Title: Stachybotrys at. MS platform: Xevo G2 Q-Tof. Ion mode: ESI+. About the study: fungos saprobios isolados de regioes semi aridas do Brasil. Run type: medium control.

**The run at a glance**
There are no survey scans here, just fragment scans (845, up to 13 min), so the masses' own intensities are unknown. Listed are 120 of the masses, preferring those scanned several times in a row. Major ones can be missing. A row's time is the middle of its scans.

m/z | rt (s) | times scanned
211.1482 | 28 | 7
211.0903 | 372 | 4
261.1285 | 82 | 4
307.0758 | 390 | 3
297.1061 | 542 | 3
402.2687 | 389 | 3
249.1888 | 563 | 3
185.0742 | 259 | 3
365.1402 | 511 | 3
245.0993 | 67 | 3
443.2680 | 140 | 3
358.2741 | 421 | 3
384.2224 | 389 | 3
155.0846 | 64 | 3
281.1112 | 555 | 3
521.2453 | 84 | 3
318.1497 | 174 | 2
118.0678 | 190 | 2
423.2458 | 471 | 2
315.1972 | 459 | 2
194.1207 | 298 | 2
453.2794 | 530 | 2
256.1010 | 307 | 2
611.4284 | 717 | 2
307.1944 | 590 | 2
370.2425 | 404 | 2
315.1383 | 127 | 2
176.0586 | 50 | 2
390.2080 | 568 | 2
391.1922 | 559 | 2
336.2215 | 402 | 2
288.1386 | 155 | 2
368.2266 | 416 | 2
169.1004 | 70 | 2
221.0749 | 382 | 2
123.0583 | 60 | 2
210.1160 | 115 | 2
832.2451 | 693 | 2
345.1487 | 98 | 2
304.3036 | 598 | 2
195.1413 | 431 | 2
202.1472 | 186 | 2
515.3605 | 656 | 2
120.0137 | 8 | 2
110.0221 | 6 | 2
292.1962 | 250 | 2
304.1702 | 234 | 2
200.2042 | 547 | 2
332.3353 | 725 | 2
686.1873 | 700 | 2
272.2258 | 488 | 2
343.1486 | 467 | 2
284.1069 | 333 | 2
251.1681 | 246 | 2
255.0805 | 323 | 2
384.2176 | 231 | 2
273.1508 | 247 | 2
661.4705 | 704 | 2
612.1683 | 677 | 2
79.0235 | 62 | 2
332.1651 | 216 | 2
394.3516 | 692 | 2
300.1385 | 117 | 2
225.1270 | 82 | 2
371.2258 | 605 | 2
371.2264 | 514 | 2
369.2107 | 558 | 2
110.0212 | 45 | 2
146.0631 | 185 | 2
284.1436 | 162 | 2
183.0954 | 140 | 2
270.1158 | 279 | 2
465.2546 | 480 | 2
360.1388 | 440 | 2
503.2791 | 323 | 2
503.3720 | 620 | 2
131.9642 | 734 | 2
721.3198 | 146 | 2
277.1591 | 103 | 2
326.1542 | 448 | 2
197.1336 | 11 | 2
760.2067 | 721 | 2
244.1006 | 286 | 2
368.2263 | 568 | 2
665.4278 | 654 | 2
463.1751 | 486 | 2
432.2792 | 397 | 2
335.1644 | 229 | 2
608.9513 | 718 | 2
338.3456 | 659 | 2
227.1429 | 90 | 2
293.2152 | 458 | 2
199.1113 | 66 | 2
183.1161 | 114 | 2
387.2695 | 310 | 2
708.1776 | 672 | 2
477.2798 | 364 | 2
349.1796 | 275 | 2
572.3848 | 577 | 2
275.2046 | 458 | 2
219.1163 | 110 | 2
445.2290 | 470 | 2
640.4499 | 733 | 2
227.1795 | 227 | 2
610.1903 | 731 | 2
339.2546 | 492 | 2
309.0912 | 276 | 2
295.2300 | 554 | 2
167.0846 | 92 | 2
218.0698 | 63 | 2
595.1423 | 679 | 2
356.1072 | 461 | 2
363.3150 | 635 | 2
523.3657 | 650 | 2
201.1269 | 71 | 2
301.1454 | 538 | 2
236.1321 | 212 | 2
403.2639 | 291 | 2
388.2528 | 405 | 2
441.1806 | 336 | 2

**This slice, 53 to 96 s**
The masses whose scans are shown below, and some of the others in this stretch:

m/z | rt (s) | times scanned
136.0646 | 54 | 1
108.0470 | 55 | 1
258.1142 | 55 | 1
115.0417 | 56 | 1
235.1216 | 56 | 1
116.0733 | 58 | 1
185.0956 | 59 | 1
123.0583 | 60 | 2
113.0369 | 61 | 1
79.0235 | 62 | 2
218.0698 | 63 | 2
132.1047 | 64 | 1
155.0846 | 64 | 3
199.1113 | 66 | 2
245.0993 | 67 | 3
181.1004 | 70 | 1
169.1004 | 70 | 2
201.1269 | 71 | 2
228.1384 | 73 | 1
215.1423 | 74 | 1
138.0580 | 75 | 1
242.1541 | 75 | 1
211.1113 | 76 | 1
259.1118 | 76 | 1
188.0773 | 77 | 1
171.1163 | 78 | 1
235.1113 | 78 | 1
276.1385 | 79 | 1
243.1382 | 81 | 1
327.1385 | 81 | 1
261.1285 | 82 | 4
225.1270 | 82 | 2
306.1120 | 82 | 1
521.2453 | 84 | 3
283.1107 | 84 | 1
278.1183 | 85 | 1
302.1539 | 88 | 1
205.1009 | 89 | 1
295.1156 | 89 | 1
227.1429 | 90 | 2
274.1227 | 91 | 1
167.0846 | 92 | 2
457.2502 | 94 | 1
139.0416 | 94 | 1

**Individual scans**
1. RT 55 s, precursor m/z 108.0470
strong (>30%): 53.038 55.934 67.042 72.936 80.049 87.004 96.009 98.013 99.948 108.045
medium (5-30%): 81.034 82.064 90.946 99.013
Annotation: Formula: undetermined. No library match.

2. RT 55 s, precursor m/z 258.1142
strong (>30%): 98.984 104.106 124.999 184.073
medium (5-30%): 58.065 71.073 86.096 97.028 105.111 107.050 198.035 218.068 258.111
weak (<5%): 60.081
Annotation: By mass alone: 107.050 C7H7O+, 104.106 C5H14NO+, 86.096 C5H12N+, 58.065 C3H8N+. Often a marker: 104.106 (choline); isomers are possible. Formula: undetermined. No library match.

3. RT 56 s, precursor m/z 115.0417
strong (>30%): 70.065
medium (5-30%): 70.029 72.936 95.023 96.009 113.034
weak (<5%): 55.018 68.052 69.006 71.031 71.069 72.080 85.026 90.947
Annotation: Formula: undetermined. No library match.

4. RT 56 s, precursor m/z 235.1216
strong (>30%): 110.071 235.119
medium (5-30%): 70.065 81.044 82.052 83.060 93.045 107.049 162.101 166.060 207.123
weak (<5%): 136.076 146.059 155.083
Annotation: [M+H]+ of C11H14N4O2, probably Cyclo(his-pro), O=C1C(Cc2cnc[nH]2)N=C(O)C2CCCN12. (p = 0.82). Class: Carboxylic acids and derivatives.
Candidates for C11H14N4O2 [M+H]+, with the chance of each:
- Cyclo(his-pro), O=C1C(Cc2cnc[nH]2)N=C(O)C2CCCN12: 0.82
- none of these: 0.18
Assigned peaks:
- 235.119 precursor
- 207.123 C10H15N4O+
- 166.060 C7H8N3O2+
- 162.101 C9H12N3+
- 146.059 C9H8NO+
- 136.076 C8H10NO+
- 110.071 C5H8N3+ histidine immonium
- 107.049 C7H7O+
- 93.045 C5H5N2+
- 83.060 C4H7N2+ from *Cc1cnc[nH]1
- 81.044 C4H5N2+ from *Cc1cnc[nH]1
- 70.065 C4H8N+ pyrrolinium (proline/pyrrolidine immonium)

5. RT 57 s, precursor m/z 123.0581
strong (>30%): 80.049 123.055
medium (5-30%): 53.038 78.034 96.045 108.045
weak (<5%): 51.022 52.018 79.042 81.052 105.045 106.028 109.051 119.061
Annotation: Precursor loses HCN to 96.045. Formula: undetermined. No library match.

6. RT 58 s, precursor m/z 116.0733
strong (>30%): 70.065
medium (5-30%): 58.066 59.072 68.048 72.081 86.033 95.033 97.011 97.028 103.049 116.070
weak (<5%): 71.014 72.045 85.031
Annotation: Formula: undetermined. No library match.

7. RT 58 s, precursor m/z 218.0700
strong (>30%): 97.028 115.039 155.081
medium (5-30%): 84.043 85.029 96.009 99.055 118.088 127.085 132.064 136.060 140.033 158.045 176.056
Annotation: Precursor loses C2H2O to 176.056. By mass alone: 99.055 C4H7N2O+, 96.009 C4H2NO2+, 85.029 C4H5O2+. Formula: undetermined. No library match.

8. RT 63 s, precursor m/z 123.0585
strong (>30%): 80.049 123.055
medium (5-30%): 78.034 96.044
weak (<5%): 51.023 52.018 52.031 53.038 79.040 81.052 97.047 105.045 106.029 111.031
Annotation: Formula: undetermined. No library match.

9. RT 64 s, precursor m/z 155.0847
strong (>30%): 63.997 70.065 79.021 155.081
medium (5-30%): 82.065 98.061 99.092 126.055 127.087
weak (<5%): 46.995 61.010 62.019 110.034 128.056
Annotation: C7H11N2O2+; most likely C7H10N2O2 as [M+H]+. No structure assigned.

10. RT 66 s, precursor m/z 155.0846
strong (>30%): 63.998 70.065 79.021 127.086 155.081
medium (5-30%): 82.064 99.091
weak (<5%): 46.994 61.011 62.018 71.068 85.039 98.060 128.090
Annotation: C7H11N2O2+; most likely C7H10N2O2 as [M+H]+. No structure assigned.

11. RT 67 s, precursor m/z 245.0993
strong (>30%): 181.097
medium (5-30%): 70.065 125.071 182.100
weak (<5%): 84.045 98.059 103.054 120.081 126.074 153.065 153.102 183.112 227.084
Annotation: Tentatively Cyclo(L-Pro-OMet), C[S+]([O-])CCC1NC(=O)C2CCCN2C1=O or a related isomer (C10H16N2O3S, [M+H]+). (p = 0.62). Class: Carboxylic acids and derivatives.
Assigned peaks:
- 183.112 C9H15N2O2+
- 181.097 C9H13N2O2+
- 153.102 C8H13N2O+
- 125.071 C6H9N2O+
- 70.065 C4H8N+

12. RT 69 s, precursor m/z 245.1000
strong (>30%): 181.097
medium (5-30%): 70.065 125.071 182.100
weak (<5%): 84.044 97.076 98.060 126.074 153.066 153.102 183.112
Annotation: Tentatively Cyclo(L-Pro-OMet), C[S+]([O-])CCC1NC(=O)C2CCCN2C1=O or a related isomer (C10H16N2O3S, [M+H]+). (p = 0.66). Class: Carboxylic acids and derivatives.
Assigned peaks:
- 181.097 C9H13N2O2+
- 125.071 C6H9N2O+
- 70.065 C4H8N+

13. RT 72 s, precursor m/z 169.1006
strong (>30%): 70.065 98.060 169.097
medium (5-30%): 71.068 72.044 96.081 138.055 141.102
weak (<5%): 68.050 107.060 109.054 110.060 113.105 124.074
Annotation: C8H13N2O2+; most likely C8H12N2O2 as [M+H]+. No structure assigned. (p = 0.89).
Candidates for C8H12N2O2 [M+H]+, with the chance of each:
- Cyclo(-Ala-Pro), CC1N=C(O)C2CCCN2C1=O: 0.20
- CC1C(=O)NC(=O)C2CCCN12: 0.05
- none of these: 0.75
Assigned peaks:
- 169.097 precursor
- 141.102 C7H13N2O+
- 138.055 C7H8NO2+
- 98.060 C5H8NO+
- 96.081 C6H10N+
- 72.044 C3H6NO+
- 70.065 C4H8N+

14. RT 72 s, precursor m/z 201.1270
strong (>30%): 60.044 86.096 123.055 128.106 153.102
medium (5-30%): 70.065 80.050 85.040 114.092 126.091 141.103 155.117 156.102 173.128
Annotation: C9H17N2O3+; most likely C9H16N2O3 as [M+H]+. No structure assigned. (p = 0.85).
Assigned peaks:
- 173.128 C8H17N2O2+
- 156.102 C8H14NO2+
- 155.117 C8H15N2O+
- 153.102 C8H13N2O+
- 128.106 C7H14NO+
- 126.091 C7H12NO+
- 123.055 C6H7N2O+
- 114.092 C6H12NO+
- 86.096 C5H12N+
- 85.040 C3H5N2O+
- 80.050 C5H6N+
- 70.065 C4H8N+
- 60.044 C2H6NO+

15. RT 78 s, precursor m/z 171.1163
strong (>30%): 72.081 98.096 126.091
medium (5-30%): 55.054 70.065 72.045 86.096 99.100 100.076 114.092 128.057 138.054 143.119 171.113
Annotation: C8H15N2O2+; most likely C8H14N2O2 as [M+H]+. No structure assigned. (p = 0.84). Class: Carboxylic acids and derivatives.
Candidates for C8H14N2O2 [M+H]+, with the chance of each:
- 2-methyl-5-propan-2-yl-2,5-dihydropyrazine-3,6-diol, CC1N=C(O)C(C(C)C)N=C1O: 0.22
- none of these: 0.78
Assigned peaks:
- 171.113 precursor
- 126.091 C7H12NO+
- 114.092 C6H12NO+
- 100.076 C5H10NO+
- 98.096 C6H12N+
- 86.096 C5H12N+
- 72.081 C4H10N+
- 72.045 C3H6NO+
- 70.065 C4H8N+
- 55.054 C4H7+

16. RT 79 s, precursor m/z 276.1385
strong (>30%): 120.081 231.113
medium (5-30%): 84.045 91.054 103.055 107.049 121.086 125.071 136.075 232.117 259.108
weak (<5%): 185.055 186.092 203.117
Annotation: Tentatively Cyclo(S-Phe-S-Gln), NC(=O)CCC1NC(=O)C(Cc2ccccc2)NC1=O or a related isomer (C14H17N3O3, [M+H]+). (p = 0.62).
Assigned peaks:
- 259.108 C14H15N2O3+
- 231.113 C13H15N2O2+
- 203.117 C12H15N2O+
- 186.092 C12H12NO+
- 136.075 C8H10NO+
- 125.071 C6H9N2O+
- 120.081 C8H10N+
- 107.049 C7H7O+
- 103.055 C8H7+
- 91.054 C7H7+
- 84.045 C4H6NO+

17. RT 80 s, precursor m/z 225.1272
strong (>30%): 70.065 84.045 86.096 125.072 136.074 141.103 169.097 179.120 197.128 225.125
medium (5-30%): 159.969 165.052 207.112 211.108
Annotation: C11H17N2O3+; most likely C11H16N2O3 as [M+H]+. No structure assigned. This scan alone may not settle the call. (p = 0.84).
Assigned peaks:
- 225.125 precursor
- 211.108 C10H15N2O3+
- 207.112 C11H15N2O2+
- 197.128 C10H17N2O2+
- 169.097 C8H13N2O2+
- 141.103 C7H13N2O+
- 125.072 C6H9N2O+
- 86.096 C5H12N+
- 84.045 C4H6NO+
- 70.065 C4H8N+

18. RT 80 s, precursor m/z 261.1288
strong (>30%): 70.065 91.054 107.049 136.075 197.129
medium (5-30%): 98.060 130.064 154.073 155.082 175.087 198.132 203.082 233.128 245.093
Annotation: Tentative formulas, best first: C11H21N2O3S+, score 0.63. The first would be C11H20N2O3S as [M+H]+. Under C11H21N2O3S+: fragment formulas: 197.129 C10H17N2O2+, 175.087 C10H11N2O+, 155.082 C7H11N2O2+, 136.075 C8H10NO+, 130.064 C9H8N+, 107.049 C7H7O+, 98.060 C5H8NO+, 91.054 C7H7+, 70.065 C4H8N+. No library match.

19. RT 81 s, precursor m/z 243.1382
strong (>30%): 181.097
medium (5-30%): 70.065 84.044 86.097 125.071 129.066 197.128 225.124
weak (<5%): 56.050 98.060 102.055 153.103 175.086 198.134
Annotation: By mass alone: 86.097 C5H12N+, 70.065 C4H8N+. Often a marker: 86.097 (leucine or isoleucine immonium); isomers are possible. Formula: undetermined. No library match.

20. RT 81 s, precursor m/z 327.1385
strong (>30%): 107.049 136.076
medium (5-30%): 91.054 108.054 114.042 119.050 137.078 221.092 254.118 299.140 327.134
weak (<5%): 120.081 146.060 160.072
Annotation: Likely O=C1NC(Cc2ccc(O)cc2)C(=O)NC1Cc1ccc(O)cc1 or a close isomer (C18H18N2O4, [M+H]+). (p = 0.76).
Assigned peaks:
- 327.134 precursor
- 299.140 C17H19N2O3+
- 254.118 C16H16NO2+
- 221.092 C11H13N2O3+
- 146.060 C9H8NO+
- 136.076 C8H10NO+
- 120.081 C8H10N+
- 119.050 C8H7O+
- 107.049 C7H7O+
- 91.054 C7H7+

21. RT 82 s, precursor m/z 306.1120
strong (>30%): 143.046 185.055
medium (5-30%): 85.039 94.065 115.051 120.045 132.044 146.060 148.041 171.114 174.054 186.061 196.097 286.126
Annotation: Best ion formula, uncertain: C14H16N3O5+. (p = 0.57).
Assigned peaks:
- 196.097 C10H14NO3+
- 185.055 C7H9N2O4+
- 174.054 C10H8NO2+
- 146.060 C9H8NO+
- 143.046 C5H7N2O3+
- 132.044 C8H6NO+
- 120.045 C7H6NO+
- 115.051 C4H7N2O2+
- 94.065 C6H8N+
- 85.039 C3H5N2O+

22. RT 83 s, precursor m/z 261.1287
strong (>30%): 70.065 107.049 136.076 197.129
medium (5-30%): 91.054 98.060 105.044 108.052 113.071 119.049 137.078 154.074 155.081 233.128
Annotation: By mass alone: 113.071 C5H9N2O+, 91.054 C7H7+. Often a marker: 91.054 (benzyl or tropylium); isomers are possible. Tentative formulas, best first: C11H21N2O3S+, score 0.49. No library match.

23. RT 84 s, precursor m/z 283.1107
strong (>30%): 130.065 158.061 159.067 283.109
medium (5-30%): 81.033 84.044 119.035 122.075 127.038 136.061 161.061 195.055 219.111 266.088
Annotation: C16H15N2O3+; most likely C16H14N2O3 as [M+H]+. No structure assigned. (p = 0.80).
Assigned peaks:
- 283.109 precursor
- 195.055 C12H7N2O+
- 159.067 C10H9NO+•
- 158.061 C10H8NO+
- 130.065 C9H8N+
- 127.038 C6H7O3+
- 84.044 C4H6NO+
- 81.033 C5H5O+

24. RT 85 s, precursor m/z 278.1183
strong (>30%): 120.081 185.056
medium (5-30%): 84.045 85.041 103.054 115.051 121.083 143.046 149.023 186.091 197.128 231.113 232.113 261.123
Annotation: Tentative formulas, best first: C11H21NO5P+, score 0.60. The first would be C11H20NO5P as [M+H]+. Under C11H21NO5P+: peaks explained: 185.056 C5H14O5P+, 143.046 C3H12O4P+, 120.081 C8H10N+, 103.054 C8H7+, 84.045 C4H6NO+. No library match.

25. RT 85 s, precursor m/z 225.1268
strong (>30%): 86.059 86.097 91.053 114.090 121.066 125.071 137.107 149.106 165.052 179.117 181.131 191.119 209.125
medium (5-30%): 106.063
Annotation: C11H17N2O3+; most likely C11H16N2O3 as [M+H]+. No structure assigned. This scan alone may not settle the call. (p = 0.72).
Assigned peaks:
- 179.117 C10H15N2O+
- 149.106 C9H13N2+
- 137.107 C8H13N2+
- 125.071 C6H9N2O+
- 114.090 C6H12NO+
- 91.053 C7H7+
- 86.097 C5H12N+
- 86.059 C4H8NO+

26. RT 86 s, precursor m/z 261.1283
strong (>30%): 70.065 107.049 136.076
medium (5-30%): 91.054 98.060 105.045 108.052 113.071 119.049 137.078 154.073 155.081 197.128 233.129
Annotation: By mass alone: 113.071 C5H9N2O+, 91.054 C7H7+, 70.065 C4H8N+. Often a marker: 91.054 (benzyl or tropylium), 70.065 (proline immonium); isomers are possible. Tentative formulas, best first: C11H21N2O3S+, score 0.17. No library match.

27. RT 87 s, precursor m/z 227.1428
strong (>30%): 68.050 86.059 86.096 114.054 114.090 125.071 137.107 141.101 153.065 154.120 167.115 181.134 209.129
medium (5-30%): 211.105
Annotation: Best ion formula, uncertain: C11H19N2O3+. This scan alone may not settle the call. (p = 0.83).
Assigned peaks:
- 209.129 C11H17N2O2+
- 181.134 C10H17N2O+
- 153.065 C7H9N2O2+
- 141.101 C7H13N2O+
- 137.107 C8H13N2+
- 125.071 C6H9N2O+
- 114.090 C6H12NO+
- 114.054 C5H8NO2+
- 86.096 C5H12N+
- 86.059 C4H8NO+
- 68.050 C4H6N+

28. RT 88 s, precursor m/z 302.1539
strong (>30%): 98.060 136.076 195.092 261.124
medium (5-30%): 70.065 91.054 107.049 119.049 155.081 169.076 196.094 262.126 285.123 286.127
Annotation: Best ion formula, uncertain: C16H20N3O3+. (p = 0.51).
Assigned peaks:
- 285.123 C16H17N2O3+
- 261.124 C14H17N2O3+
- 195.092 C13H11N2+
- 169.076 C11H9N2+
- 155.081 C7H11N2O2+
- 136.076 C8H10NO+
- 119.049 C8H7O+
- 107.049 C7H7O+
- 98.060 C5H8NO+
- 91.054 C7H7+
- 70.065 C4H8N+

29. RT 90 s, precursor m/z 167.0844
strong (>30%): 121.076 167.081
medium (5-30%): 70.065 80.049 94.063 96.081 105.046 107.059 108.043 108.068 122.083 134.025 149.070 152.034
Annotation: C8H11N2O2+; most likely C8H10N2O2 as [M+H]+. No structure assigned. (p = 0.86).
Assigned peaks:
- 167.081 precursor
- 149.070 C8H9N2O+
- 122.083 C7H10N2+•
- 121.076 C7H9N2+
- 108.068 C6H8N2+•
- 96.081 C6H10N+
- 80.049 C5H6N+
- 70.065 C4H8N+

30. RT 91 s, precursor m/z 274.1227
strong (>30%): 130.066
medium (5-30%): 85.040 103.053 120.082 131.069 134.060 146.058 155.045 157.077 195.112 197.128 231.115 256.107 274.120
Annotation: By mass alone: 130.066 C9H8N+, 120.082 C8H10N+, 103.053 C8H7+, 85.040 C3H5N2O+. Often a marker: 130.066 (indole methylene), 120.082 (phenylalanine immonium); isomers are possible. Formula: undetermined. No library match.

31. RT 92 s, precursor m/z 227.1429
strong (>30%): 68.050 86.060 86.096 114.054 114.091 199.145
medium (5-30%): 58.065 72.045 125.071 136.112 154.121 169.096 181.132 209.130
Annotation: Precursor loses H2O to 209.130, CO to 199.145. Formula: undetermined. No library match.

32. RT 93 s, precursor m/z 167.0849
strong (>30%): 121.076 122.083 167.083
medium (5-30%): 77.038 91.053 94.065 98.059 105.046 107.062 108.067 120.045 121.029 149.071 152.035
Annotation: C8H11N2O2+; most likely C8H10N2O2 as [M+H]+. No structure assigned. (p = 0.86).
Assigned peaks:
- 167.083 precursor
- 149.071 C8H9N2O+
- 122.083 C7H10N2+•
- 121.076 C7H9N2+
- 121.029 C7H5O2+
- 120.045 C7H6NO+
- 108.067 C6H8N2+•
- 98.059 C5H8NO+
- 94.065 C6H8N+
- 91.053 C7H7+
- 77.038 C6H5+

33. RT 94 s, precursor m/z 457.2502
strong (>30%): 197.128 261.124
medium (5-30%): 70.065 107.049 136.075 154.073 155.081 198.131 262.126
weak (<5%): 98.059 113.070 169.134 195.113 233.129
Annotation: Tentatively Mabetailiamide, CC(C)C1NC(=O)C2CCCN2C(=O)C(Cc2ccc(O)cc2)NC(=O)C2CCCN2C1=O or a related isomer (C24H32N4O5, [M+H]+). (p = 0.60). Class: Carboxylic acids and derivatives.
Assigned peaks:
- 261.124 C14H17N2O3+
- 197.128 C10H17N2O2+
- 195.113 C10H15N2O2+
- 169.134 C9H17N2O+
- 155.081 C7H11N2O2+
- 136.075 C8H10NO+
- 107.049 C7H7O+
- 70.065 C4H8N+

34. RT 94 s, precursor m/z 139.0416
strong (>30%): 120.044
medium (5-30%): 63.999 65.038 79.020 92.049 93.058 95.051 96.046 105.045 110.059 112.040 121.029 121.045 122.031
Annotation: Precursor loses H2O to 121.029, CO2 to 95.051. Formula: undetermined. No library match.

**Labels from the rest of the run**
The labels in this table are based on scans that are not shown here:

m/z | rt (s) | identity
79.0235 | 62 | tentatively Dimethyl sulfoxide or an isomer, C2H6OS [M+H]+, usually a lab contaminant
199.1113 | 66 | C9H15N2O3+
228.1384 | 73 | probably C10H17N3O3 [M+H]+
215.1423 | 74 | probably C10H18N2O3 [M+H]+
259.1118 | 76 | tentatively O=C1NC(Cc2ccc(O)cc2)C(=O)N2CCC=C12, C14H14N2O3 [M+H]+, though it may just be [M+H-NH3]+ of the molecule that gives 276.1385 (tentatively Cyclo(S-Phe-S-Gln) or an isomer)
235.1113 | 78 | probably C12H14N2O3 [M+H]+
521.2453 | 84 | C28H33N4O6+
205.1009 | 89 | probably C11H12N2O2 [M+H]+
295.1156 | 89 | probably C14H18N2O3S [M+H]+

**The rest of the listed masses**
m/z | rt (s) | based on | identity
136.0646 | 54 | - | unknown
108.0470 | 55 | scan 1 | unknown
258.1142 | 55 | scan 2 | unknown
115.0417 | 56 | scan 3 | unknown
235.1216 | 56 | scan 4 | likely Cyclo(his-pro), C11H14N4O2 [M+H]+
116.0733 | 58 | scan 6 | unknown
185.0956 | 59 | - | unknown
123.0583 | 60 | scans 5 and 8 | unknown
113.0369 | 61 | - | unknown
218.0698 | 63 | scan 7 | unknown
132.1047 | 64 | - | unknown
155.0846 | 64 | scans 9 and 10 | probably C7H10N2O2 [M+H]+
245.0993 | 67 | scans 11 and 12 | tentatively Cyclo(L-Pro-OMet) or an isomer, C10H16N2O3S [M+H]+
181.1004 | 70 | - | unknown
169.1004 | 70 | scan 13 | probably C8H12N2O2 [M+H]+
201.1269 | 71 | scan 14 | probably C9H16N2O3 [M+H]+
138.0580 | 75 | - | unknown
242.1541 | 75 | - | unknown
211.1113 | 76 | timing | probably [M+H-NH3]+ of the molecule that gives 228.1384 (C10H17N3O3)
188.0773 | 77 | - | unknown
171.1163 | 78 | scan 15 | probably C8H14N2O2 [M+H]+
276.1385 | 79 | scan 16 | tentatively Cyclo(S-Phe-S-Gln) or an isomer, C14H17N3O3 [M+H]+
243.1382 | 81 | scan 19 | unknown
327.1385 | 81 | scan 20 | likely O=C1NC(Cc2ccc(O)cc2)C(=O)NC1Cc1ccc(O)cc1 or an isomer, C18H18N2O4 [M+H]+
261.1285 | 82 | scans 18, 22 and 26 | unknown
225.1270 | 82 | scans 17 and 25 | probably C11H16N2O3 [M+H]+
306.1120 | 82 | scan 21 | tentatively C14H16N3O5+
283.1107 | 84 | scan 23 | probably C16H14N2O3 [M+H]+
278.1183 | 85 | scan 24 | unknown
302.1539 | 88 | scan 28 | tentatively C16H20N3O3+
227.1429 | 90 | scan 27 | tentatively C11H19N2O3+
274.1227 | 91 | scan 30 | unknown
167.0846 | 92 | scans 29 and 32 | probably C8H10N2O2 [M+H]+
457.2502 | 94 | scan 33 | tentatively Mabetailiamide or an isomer, C24H32N4O5 [M+H]+
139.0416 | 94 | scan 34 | unknown

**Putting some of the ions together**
- At 73 s, 2 masses probably come from one molecule, C10H17N3O3: 228.1384 [M+H]+ and 211.1113 [M+H-NH3]+.